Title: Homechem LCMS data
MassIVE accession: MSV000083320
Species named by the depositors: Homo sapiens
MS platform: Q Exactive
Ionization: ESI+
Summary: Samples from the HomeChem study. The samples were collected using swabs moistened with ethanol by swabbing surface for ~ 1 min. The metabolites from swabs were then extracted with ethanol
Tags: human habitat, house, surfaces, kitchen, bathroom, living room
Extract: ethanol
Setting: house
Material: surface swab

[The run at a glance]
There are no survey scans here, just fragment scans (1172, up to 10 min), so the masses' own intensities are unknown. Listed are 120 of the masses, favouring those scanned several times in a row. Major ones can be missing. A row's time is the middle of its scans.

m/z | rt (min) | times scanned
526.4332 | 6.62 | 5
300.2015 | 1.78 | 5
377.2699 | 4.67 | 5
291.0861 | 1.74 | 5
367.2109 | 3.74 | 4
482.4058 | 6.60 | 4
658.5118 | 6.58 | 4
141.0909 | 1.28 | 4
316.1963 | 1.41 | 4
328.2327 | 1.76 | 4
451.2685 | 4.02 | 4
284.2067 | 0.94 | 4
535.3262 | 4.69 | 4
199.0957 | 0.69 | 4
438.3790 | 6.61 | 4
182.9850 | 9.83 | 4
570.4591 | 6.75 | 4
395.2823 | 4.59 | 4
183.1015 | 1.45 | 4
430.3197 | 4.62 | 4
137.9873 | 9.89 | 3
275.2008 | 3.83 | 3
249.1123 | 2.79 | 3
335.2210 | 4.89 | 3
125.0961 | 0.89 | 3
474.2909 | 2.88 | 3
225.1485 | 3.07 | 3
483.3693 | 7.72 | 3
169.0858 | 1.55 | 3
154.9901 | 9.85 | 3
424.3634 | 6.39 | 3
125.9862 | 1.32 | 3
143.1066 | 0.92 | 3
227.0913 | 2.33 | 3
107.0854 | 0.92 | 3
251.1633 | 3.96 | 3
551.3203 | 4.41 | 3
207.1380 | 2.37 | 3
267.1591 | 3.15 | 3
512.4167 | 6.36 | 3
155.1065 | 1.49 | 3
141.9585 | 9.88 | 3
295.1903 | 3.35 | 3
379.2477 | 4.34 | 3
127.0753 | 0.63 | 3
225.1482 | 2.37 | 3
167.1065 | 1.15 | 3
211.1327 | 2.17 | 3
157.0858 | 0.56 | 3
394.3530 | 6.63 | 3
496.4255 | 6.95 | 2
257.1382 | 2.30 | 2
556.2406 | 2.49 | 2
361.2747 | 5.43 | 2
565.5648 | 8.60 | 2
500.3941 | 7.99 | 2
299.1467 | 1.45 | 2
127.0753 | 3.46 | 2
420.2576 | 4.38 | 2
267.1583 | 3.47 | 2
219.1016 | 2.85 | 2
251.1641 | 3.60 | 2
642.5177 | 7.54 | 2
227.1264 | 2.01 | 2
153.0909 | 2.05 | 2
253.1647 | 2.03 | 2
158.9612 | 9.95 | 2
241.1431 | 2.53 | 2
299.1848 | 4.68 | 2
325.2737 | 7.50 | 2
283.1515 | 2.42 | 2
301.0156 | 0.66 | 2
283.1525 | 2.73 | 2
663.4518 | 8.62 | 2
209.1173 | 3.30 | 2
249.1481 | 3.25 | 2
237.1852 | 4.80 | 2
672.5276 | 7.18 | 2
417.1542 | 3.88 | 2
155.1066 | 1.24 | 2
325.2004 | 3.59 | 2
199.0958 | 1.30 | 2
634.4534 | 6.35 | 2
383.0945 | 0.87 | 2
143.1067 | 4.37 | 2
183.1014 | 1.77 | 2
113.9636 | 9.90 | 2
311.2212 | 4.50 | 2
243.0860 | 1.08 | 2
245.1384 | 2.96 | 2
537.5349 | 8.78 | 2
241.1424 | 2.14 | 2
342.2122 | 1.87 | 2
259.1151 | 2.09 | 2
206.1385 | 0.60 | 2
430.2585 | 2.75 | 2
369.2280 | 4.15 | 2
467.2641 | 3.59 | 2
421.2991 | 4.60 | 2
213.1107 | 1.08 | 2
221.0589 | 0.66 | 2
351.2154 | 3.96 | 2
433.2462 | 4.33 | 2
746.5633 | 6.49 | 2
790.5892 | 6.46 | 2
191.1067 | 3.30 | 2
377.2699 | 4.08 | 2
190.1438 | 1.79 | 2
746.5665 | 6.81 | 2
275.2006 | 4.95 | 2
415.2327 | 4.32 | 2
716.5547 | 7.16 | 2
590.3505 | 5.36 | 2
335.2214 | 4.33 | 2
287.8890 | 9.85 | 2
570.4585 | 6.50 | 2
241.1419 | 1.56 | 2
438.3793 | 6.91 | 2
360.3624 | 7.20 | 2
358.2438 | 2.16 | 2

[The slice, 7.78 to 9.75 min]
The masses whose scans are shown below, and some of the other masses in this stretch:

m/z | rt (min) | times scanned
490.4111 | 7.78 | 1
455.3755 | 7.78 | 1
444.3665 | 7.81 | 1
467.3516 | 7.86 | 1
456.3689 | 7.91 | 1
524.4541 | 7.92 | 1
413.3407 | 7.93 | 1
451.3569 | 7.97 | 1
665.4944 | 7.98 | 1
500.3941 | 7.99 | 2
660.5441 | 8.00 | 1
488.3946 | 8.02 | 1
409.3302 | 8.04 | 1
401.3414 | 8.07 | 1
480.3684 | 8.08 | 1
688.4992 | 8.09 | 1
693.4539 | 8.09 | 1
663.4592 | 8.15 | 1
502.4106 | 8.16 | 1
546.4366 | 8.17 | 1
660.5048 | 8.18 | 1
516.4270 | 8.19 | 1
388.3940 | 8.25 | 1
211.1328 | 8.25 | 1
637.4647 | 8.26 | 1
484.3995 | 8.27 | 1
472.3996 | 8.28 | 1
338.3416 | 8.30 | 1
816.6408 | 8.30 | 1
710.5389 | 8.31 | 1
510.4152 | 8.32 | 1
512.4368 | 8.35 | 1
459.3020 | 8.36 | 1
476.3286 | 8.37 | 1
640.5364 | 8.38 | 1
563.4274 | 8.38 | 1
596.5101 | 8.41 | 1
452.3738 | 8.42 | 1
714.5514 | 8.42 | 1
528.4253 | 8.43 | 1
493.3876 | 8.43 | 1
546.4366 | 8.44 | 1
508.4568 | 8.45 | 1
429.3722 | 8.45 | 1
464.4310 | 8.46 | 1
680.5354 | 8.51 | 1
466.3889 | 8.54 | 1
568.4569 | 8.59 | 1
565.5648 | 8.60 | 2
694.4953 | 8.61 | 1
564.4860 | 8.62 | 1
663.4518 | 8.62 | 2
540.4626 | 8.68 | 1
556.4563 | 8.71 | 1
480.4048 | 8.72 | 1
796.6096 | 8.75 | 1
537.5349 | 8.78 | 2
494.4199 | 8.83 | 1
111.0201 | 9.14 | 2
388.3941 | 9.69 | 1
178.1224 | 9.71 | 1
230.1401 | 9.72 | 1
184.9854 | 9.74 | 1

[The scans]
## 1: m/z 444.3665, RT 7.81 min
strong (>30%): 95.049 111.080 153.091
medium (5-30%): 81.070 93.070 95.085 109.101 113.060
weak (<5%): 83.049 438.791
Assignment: Ion formula probably C23H51NNaO5+. This ion alone may not settle the call.
Peak formulas, by exact mass: m/z 153.091 C9H13O2+; m/z 113.060 C6H9O2+; m/z 111.080 C7H11O+; m/z 109.101 C8H13+; m/z 95.085 C7H11+; m/z 95.049 C6H7O+; m/z 93.070 C7H9+; m/z 81.070 C6H9+

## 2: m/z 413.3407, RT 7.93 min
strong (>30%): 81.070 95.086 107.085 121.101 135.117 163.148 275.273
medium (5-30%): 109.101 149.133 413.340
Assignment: The ion is C28H45O2+.
Peak formulas, by exact mass: m/z 413.340 precursor; m/z 275.273 C20H35+; m/z 163.148 C12H19+; m/z 149.133 C11H17+; m/z 135.117 C10H15+; m/z 121.101 C9H13+; m/z 109.101 C8H13+; m/z 107.085 C8H11+; m/z 95.086 C7H11+; m/z 81.070 C6H9+

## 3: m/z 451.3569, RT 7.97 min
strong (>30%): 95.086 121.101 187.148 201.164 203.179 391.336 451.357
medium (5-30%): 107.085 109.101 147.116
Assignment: [M+H-H2O]+ of methyl betulonate (C31H48O3); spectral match. C=C(C)C1CCC2(C(=O)OC)CCC3(C)C(CCC4C5(C)CCC(=O)C(C)(C)C5CCC43C)C12.
Peak formulas, by exact mass: m/z 451.357 precursor; m/z 391.336 C29H43+; m/z 203.179 C15H23+; m/z 201.164 C15H21+; m/z 187.148 C14H19+; m/z 147.116 C11H15+; m/z 121.101 C9H13+; m/z 109.101 C8H13+; m/z 107.085 C8H11+; m/z 95.086 C7H11+

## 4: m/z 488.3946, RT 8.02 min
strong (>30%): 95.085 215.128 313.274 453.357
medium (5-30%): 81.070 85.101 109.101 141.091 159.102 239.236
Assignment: The ion is C27H54NO6+. Likely class: Glycerolipids.
Peak formulas, by exact mass: m/z 453.357 C27H49O5+; m/z 313.274 C19H37O3+; m/z 239.236 C16H31O+; m/z 215.128 C11H19O4+; m/z 159.102 C8H15O3+; m/z 141.091 C8H13O2+; m/z 109.101 C8H13+; m/z 95.085 C7H11+; m/z 85.101 C6H13+; m/z 81.070 C6H9+

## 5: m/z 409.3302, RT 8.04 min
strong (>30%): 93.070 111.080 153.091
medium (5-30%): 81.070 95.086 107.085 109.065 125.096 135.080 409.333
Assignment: The ion is C25H45O4+.
Peak formulas, by exact mass: m/z 409.333 precursor; m/z 153.091 C9H13O2+; m/z 135.080 C9H11O+; m/z 125.096 C8H13O+; m/z 111.080 C7H11O+; m/z 109.065 C7H9O+; m/z 107.085 C8H11+; m/z 95.086 C7H11+; m/z 93.070 C7H9+; m/z 81.070 C6H9+

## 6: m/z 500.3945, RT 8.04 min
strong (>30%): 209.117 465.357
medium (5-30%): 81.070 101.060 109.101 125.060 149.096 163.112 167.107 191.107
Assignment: The ion is C28H54NO6+.
Peak formulas, by exact mass: m/z 465.357 C28H49O5+; m/z 209.117 C12H17O3+; m/z 191.107 C12H15O2+; m/z 167.107 C10H15O2+; m/z 163.112 C11H15O+; m/z 149.096 C10H13O+; m/z 125.060 C7H9O2+; m/z 109.101 C8H13+; m/z 101.060 C5H9O2+; m/z 81.070 C6H9+

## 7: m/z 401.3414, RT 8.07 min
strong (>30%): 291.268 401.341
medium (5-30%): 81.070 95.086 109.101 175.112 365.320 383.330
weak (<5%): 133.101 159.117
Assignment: The ion is C27H45O2+.
Peak formulas, by exact mass: m/z 401.341 precursor; m/z 383.330 C27H43O+; m/z 365.320 C27H41+; m/z 291.268 C20H35O+; m/z 175.112 C12H15O+; m/z 159.117 C12H15+; m/z 133.101 C10H13+; m/z 109.101 C8H13+; m/z 95.086 C7H11+; m/z 81.070 C6H9+

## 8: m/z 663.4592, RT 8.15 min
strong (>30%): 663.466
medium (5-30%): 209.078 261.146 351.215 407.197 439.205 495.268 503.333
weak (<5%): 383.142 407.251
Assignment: No confident match or formula.

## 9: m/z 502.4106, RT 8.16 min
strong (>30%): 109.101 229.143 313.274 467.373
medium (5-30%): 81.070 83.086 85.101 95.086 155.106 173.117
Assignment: Ion formula probably C28H56NO6+.
Peak formulas, by exact mass: m/z 467.373 C28H51O5+; m/z 313.274 C19H37O3+; m/z 229.143 C12H21O4+; m/z 173.117 C9H17O3+; m/z 155.106 C9H15O2+; m/z 109.101 C8H13+; m/z 95.086 C7H11+; m/z 85.101 C6H13+; m/z 83.086 C6H11+; m/z 81.070 C6H9+

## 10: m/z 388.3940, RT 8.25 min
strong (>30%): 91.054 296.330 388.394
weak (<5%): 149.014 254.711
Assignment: [M]+ of C27H50N; a weak lead is N-Benzyldimethylstearyl ammonium, CCCCCCCCCCCCCCCCCC[N+](C)(C)Cc1ccccc1 or something close to it.
Peak formulas, by exact mass: m/z 388.394 precursor; m/z 296.330 C20H42N+; m/z 91.054 C7H7+

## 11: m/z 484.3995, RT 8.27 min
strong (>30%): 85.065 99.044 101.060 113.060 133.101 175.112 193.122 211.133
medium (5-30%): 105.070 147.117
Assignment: The ion is C28H54NO5+.
Peak formulas, by exact mass: m/z 211.133 C12H19O3+; m/z 193.122 C12H17O2+; m/z 175.112 C12H15O+; m/z 147.117 C11H15+; m/z 133.101 C10H13+; m/z 113.060 C6H9O2+; m/z 105.070 C8H9+; m/z 101.060 C5H9O2+; m/z 99.044 C5H7O2+; m/z 85.065 C5H9O+

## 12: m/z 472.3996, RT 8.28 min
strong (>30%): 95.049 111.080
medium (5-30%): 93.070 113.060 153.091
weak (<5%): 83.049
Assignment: The ion is best explained as C27H54NO5+.
Peak formulas, by exact mass: m/z 153.091 C9H13O2+; m/z 113.060 C6H9O2+; m/z 111.080 C7H11O+; m/z 95.049 C6H7O+; m/z 93.070 C7H9+

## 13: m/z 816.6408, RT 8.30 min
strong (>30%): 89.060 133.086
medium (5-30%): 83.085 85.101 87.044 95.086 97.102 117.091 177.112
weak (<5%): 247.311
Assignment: Ion C42H90NO13+, likely [M+NH4]+ of C42H86O13; structure open.
Chance of each structure for C42H86O13 [M+NH4]+: CCCCCCCCCCCCCCCCCCOCCOCCOCCOCCOCCOCCOCCOCCOCCOCCOCCOCCO: 49%; none of these: 51%
Peak formulas, by exact mass: m/z 177.112 C8H17O4+; m/z 133.086 C6H13O3+; m/z 117.091 C6H13O2+; m/z 97.102 C7H13+; m/z 95.086 C7H11+; m/z 89.060 C4H9O2+; m/z 87.044 C4H7O2+; m/z 85.101 C6H13+; m/z 83.085 C6H11+

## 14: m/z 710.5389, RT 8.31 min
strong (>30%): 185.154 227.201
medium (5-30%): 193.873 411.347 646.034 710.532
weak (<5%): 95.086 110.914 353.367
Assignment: Ion formula probably C37H76NO11+.
Peak formulas, by exact mass: m/z 227.201 C14H27O2+; m/z 185.154 C11H21O2+; m/z 95.086 C7H11+

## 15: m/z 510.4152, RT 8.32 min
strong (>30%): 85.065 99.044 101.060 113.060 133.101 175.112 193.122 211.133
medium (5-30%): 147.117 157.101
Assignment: The ion is C30H56NO5+.
Peak formulas, by exact mass: m/z 211.133 C12H19O3+; m/z 193.122 C12H17O2+; m/z 175.112 C12H15O+; m/z 157.101 C12H13+; m/z 147.117 C11H15+; m/z 133.101 C10H13+; m/z 113.060 C6H9O2+; m/z 101.060 C5H9O2+; m/z 99.044 C5H7O2+; m/z 85.065 C5H9O+

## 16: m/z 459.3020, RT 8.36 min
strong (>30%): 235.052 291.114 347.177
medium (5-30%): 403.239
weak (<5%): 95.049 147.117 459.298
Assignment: Ion C28H44O3P+, likely [M+H]+ of C28H43O3P; structure open. Likely class: Benzene and substituted derivatives.
Chance of each structure for C28H43O3P [M+H]+: bis(2,4-ditert-butylphenyl) hydrogen phosphite, CC(C)(C)c1ccc(OP(O)Oc2ccc(C(C)(C)C)cc2C(C)(C)C)c(C(C)(C)C)c1: 49%; bis(3,5-ditert-butylphenyl) hydrogen phosphite, CC(C)(C)c1cc(OP(O)Oc2cc(C(C)(C)C)cc(C(C)(C)C)c2)cc(C(C)(C)C)c1: 3%; bis(3,4-ditert-butylphenyl) hydrogen phosphite, CC(C)(C)c1ccc(OP(O)Oc2ccc(C(C)(C)C)c(C(C)(C)C)c2)cc1C(C)(C)C: 3%; none of these: 45%
Peak formulas, by exact mass: m/z 459.298 precursor; m/z 403.239 C24H36O3P+; m/z 347.177 C20H28O3P+; m/z 291.114 C16H20O3P+; m/z 235.052 C12H12O3P+

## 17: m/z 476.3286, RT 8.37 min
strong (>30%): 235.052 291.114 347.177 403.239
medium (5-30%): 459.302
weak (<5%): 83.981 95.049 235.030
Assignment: Appears at about the same time as scan 16, and the two masses fit one molecule, C28H43O3P, as [M+H]+ there and [M+NH4]+ here. Tentatively bis(2,4-ditert-butylphenyl) hydrogen phosphite, CC(C)(C)c1ccc(OP(O)Oc2ccc(C(C)(C)C)cc2C(C)(C)C)c(C(C)(C)C)c1 (C28H43O3P, [M+NH4]+). Likely class: Benzene and substituted derivatives.
Chance of each structure for C28H43O3P [M+NH4]+: bis(2,4-ditert-butylphenyl) hydrogen phosphite, CC(C)(C)c1ccc(OP(O)Oc2ccc(C(C)(C)C)cc2C(C)(C)C)c(C(C)(C)C)c1: 57%; none of these: 43%
Peak formulas, by exact mass: m/z 459.302 C28H44O3P+; m/z 403.239 C24H36O3P+; m/z 347.177 C20H28O3P+; m/z 291.114 C16H20O3P+; m/z 235.052 C12H12O3P+

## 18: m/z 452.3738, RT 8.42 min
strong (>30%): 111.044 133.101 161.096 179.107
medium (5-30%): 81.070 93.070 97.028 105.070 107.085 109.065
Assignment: Ion formula probably C27H50NO4+.
Peak formulas, by exact mass: m/z 179.107 C11H15O2+; m/z 161.096 C11H13O+; m/z 133.101 C10H13+; m/z 111.044 C6H7O2+; m/z 109.065 C7H9O+; m/z 107.085 C8H11+; m/z 105.070 C8H9+; m/z 97.028 C5H5O2+; m/z 93.070 C7H9+; m/z 81.070 C6H9+

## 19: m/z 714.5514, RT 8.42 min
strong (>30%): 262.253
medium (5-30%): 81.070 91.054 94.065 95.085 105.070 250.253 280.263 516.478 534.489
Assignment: Tentatively the lipid HexCer 34:2;O3 (C40H75NO9, [M+H]+).
Peak formulas, by exact mass: m/z 534.489 C34H64NO3+; m/z 516.478 C34H62NO2+; m/z 280.263 C18H34NO+; m/z 262.253 C18H32N+; m/z 250.253 C17H32N+; m/z 105.070 C8H9+; m/z 95.085 C7H11+; m/z 94.065 C6H8N+; m/z 91.054 C7H7+; m/z 81.070 C6H9+

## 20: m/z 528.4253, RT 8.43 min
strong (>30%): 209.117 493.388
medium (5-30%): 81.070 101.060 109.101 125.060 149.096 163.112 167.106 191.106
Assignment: The ion is C30H58NO6+.
Peak formulas, by exact mass: m/z 493.388 C30H53O5+; m/z 209.117 C12H17O3+; m/z 191.106 C12H15O2+; m/z 167.106 C10H15O2+; m/z 163.112 C11H15O+; m/z 149.096 C10H13O+; m/z 125.060 C7H9O2+; m/z 109.101 C8H13+; m/z 101.060 C5H9O2+; m/z 81.070 C6H9+

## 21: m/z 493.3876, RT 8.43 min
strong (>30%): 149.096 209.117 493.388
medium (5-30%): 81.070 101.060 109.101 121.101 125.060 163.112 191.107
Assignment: Ranked ion formulas (unconfirmed): C30H53O5+ 0.72. Assuming C30H53O5+: assigned product ions: 209.117 C12H17O3+, 191.107 C12H15O2+, 163.112 C11H15O+, 149.096 C10H13O+, 125.060 C7H9O2+, 121.101 C9H13+, 109.101 C8H13+, 101.060 C5H9O2+, 81.070 C6H9+.

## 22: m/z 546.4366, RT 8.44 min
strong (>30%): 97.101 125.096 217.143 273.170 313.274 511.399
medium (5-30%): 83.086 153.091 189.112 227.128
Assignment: The ion is C30H60NO7+.
Peak formulas, by exact mass: m/z 511.399 C30H55O6+; m/z 313.274 C19H37O3+; m/z 273.170 C14H25O5+; m/z 227.128 C12H19O4+; m/z 217.143 C11H21O4+; m/z 189.112 C9H17O4+; m/z 153.091 C9H13O2+; m/z 125.096 C8H13O+; m/z 97.101 C7H13+; m/z 83.086 C6H11+

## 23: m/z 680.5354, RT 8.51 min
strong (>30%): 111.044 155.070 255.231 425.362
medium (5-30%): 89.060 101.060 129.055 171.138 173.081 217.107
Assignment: Low-mass fragments fit 173.081 C8H13O4+, 171.138 C10H19O2+, 155.070 C8H11O3+, 129.055 C6H9O3+, 111.044 C6H7O2+, 101.060 C5H9O2+, 89.060 C4H9O2+.

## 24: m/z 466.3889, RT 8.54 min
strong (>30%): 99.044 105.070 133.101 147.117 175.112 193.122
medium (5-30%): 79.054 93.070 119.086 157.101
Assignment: The ion is C28H52NO4+.
Peak formulas, by exact mass: m/z 193.122 C12H17O2+; m/z 175.112 C12H15O+; m/z 157.101 C12H13+; m/z 147.117 C11H15+; m/z 133.101 C10H13+; m/z 119.086 C9H11+; m/z 105.070 C8H9+; m/z 99.044 C5H7O2+; m/z 93.070 C7H9+; m/z 79.054 C6H7+

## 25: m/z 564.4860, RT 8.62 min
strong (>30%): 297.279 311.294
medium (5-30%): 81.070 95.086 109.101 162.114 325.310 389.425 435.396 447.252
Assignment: Low-mass fragments fit 109.101 C8H13+, 95.086 C7H11+, 81.070 C6H9+.

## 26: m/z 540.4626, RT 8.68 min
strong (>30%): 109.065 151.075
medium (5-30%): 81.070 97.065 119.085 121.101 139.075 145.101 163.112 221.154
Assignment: Level 4: C32H58O5 | [M+NH4]+.
Peak formulas, by exact mass: m/z 221.154 C14H21O2+; m/z 163.112 C11H15O+; m/z 151.075 C9H11O2+; m/z 145.101 C11H13+; m/z 139.075 C8H11O2+; m/z 121.101 C9H13+; m/z 119.085 C9H11+; m/z 109.065 C7H9O+; m/z 97.065 C6H9O+; m/z 81.070 C6H9+

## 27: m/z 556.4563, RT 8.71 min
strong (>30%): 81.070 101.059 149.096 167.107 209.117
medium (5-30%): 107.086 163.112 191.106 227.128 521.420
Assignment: Ion C32H62NO6+, likely [M+NH4]+ of C32H58O6; structure open.
Peak formulas, by exact mass: m/z 521.420 C32H57O5+; m/z 227.128 C12H19O4+; m/z 209.117 C12H17O3+; m/z 191.106 C12H15O2+; m/z 167.107 C10H15O2+; m/z 163.112 C11H15O+; m/z 149.096 C10H13O+; m/z 107.086 C8H11+; m/z 101.059 C5H9O2+; m/z 81.070 C6H9+

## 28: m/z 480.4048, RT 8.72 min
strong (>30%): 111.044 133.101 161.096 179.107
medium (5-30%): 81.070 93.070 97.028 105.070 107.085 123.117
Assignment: The ion is C29H54NO4+.
Peak formulas, by exact mass: m/z 179.107 C11H15O2+; m/z 161.096 C11H13O+; m/z 133.101 C10H13+; m/z 123.117 C9H15+; m/z 111.044 C6H7O2+; m/z 107.085 C8H11+; m/z 105.070 C8H9+; m/z 97.028 C5H5O2+; m/z 93.070 C7H9+; m/z 81.070 C6H9+

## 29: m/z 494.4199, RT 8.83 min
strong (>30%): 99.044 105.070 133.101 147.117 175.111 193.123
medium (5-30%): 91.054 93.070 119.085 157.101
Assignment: Ion formula probably C30H56NO4+.
Peak formulas, by exact mass: m/z 193.123 C12H17O2+; m/z 175.111 C12H15O+; m/z 157.101 C12H13+; m/z 147.117 C11H15+; m/z 133.101 C10H13+; m/z 119.085 C9H11+; m/z 105.070 C8H9+; m/z 99.044 C5H7O2+; m/z 93.070 C7H9+; m/z 91.054 C7H7+

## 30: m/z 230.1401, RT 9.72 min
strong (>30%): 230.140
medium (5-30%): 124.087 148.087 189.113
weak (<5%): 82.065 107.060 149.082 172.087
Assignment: The ion is C12H16N5+. Likely class: Diazines.
Peak formulas, by exact mass: m/z 230.140 precursor; m/z 189.113 C10H13N4+; m/z 172.087 C10H10N3+; m/z 149.082 C7H9N4+; m/z 148.087 C8H10N3+; m/z 124.087 C6H10N3+; m/z 107.060 C6H7N2+; m/z 82.065 C5H8N+

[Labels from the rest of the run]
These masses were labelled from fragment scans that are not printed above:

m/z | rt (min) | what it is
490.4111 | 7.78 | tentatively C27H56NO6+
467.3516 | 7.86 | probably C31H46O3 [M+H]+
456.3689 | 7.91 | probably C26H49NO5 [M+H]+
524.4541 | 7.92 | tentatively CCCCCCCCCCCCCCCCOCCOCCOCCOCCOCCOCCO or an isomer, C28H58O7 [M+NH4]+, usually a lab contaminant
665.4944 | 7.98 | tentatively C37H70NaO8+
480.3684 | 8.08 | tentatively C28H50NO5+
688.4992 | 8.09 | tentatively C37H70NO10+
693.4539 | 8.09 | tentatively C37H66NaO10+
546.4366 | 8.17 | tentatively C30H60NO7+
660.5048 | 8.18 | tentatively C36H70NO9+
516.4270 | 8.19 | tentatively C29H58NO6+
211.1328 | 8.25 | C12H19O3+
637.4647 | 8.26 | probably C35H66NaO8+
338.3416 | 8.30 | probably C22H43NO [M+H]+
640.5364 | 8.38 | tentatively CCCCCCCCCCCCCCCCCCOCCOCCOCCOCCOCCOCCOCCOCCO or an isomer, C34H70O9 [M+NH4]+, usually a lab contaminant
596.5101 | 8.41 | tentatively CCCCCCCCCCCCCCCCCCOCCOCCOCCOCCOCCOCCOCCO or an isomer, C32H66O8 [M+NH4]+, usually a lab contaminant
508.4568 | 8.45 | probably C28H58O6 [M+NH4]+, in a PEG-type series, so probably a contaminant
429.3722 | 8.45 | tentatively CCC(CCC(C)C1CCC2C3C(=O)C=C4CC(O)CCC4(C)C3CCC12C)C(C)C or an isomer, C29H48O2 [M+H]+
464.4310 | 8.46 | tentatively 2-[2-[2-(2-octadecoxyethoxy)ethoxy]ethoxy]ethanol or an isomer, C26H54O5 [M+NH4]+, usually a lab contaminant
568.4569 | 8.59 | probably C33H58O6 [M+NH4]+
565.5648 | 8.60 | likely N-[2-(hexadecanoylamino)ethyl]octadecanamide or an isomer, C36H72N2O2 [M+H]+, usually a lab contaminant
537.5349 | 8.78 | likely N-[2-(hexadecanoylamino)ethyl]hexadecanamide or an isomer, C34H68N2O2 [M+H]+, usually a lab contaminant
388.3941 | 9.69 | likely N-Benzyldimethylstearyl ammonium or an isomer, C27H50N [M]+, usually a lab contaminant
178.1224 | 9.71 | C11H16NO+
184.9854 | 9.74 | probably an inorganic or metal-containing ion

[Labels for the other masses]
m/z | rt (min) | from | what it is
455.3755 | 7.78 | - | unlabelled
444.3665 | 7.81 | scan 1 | tentatively C23H51NNaO5+
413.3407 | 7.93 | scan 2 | C28H45O2+
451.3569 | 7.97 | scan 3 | putatively methyl betulonate, C31H48O3 [M+H-H2O]+
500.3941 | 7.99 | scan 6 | C28H54NO6+
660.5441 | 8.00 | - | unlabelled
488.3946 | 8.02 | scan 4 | C27H54NO6+
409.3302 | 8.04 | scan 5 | C25H45O4+
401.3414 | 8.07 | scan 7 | C27H45O2+
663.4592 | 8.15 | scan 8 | unlabelled
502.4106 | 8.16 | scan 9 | tentatively C28H56NO6+
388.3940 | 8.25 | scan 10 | tentatively N-Benzyldimethylstearyl ammonium or an isomer, C27H50N [M]+, usually a lab contaminant
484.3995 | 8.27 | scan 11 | C28H54NO5+
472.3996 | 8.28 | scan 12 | C27H54NO5+
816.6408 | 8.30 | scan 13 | probably C42H86O13 [M+NH4]+
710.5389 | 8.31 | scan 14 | tentatively C37H76NO11+
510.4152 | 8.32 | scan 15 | C30H56NO5+
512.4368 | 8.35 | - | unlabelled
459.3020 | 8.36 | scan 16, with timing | probably [M+H]+ of the molecule that gives 476.3286 (C28H43O3P), usually a lab contaminant
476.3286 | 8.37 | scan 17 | tentatively bis(2,4-ditert-butylphenyl) hydrogen phosphite, C28H43O3P [M+NH4]+, usually a lab contaminant
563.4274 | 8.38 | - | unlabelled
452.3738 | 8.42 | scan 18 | tentatively C27H50NO4+
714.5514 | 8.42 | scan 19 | tentatively HexCer 34:2;O3, C40H75NO9 [M+H]+
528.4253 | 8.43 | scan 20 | C30H58NO6+
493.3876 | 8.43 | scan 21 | unlabelled
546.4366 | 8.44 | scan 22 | C30H60NO7+
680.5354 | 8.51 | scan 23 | unlabelled
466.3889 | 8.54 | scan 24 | C28H52NO4+
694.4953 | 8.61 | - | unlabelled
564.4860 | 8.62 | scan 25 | unlabelled
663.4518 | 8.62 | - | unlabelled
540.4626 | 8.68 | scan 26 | probably C32H58O5 [M+NH4]+
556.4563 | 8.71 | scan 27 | probably C32H58O6 [M+NH4]+
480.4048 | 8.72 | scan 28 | C29H54NO4+
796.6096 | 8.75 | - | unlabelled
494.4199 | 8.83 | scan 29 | tentatively C30H56NO4+
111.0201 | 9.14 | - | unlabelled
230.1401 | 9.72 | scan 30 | C12H16N5+

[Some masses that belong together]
- At 8.37 min, 2 masses probably come from one molecule, tentatively bis(2,4-ditert-butylphenyl) hydrogen phosphite (C28H43O3P), usually a lab contaminant: 476.3286 [M+NH4]+ and 459.3020 [M+H]+.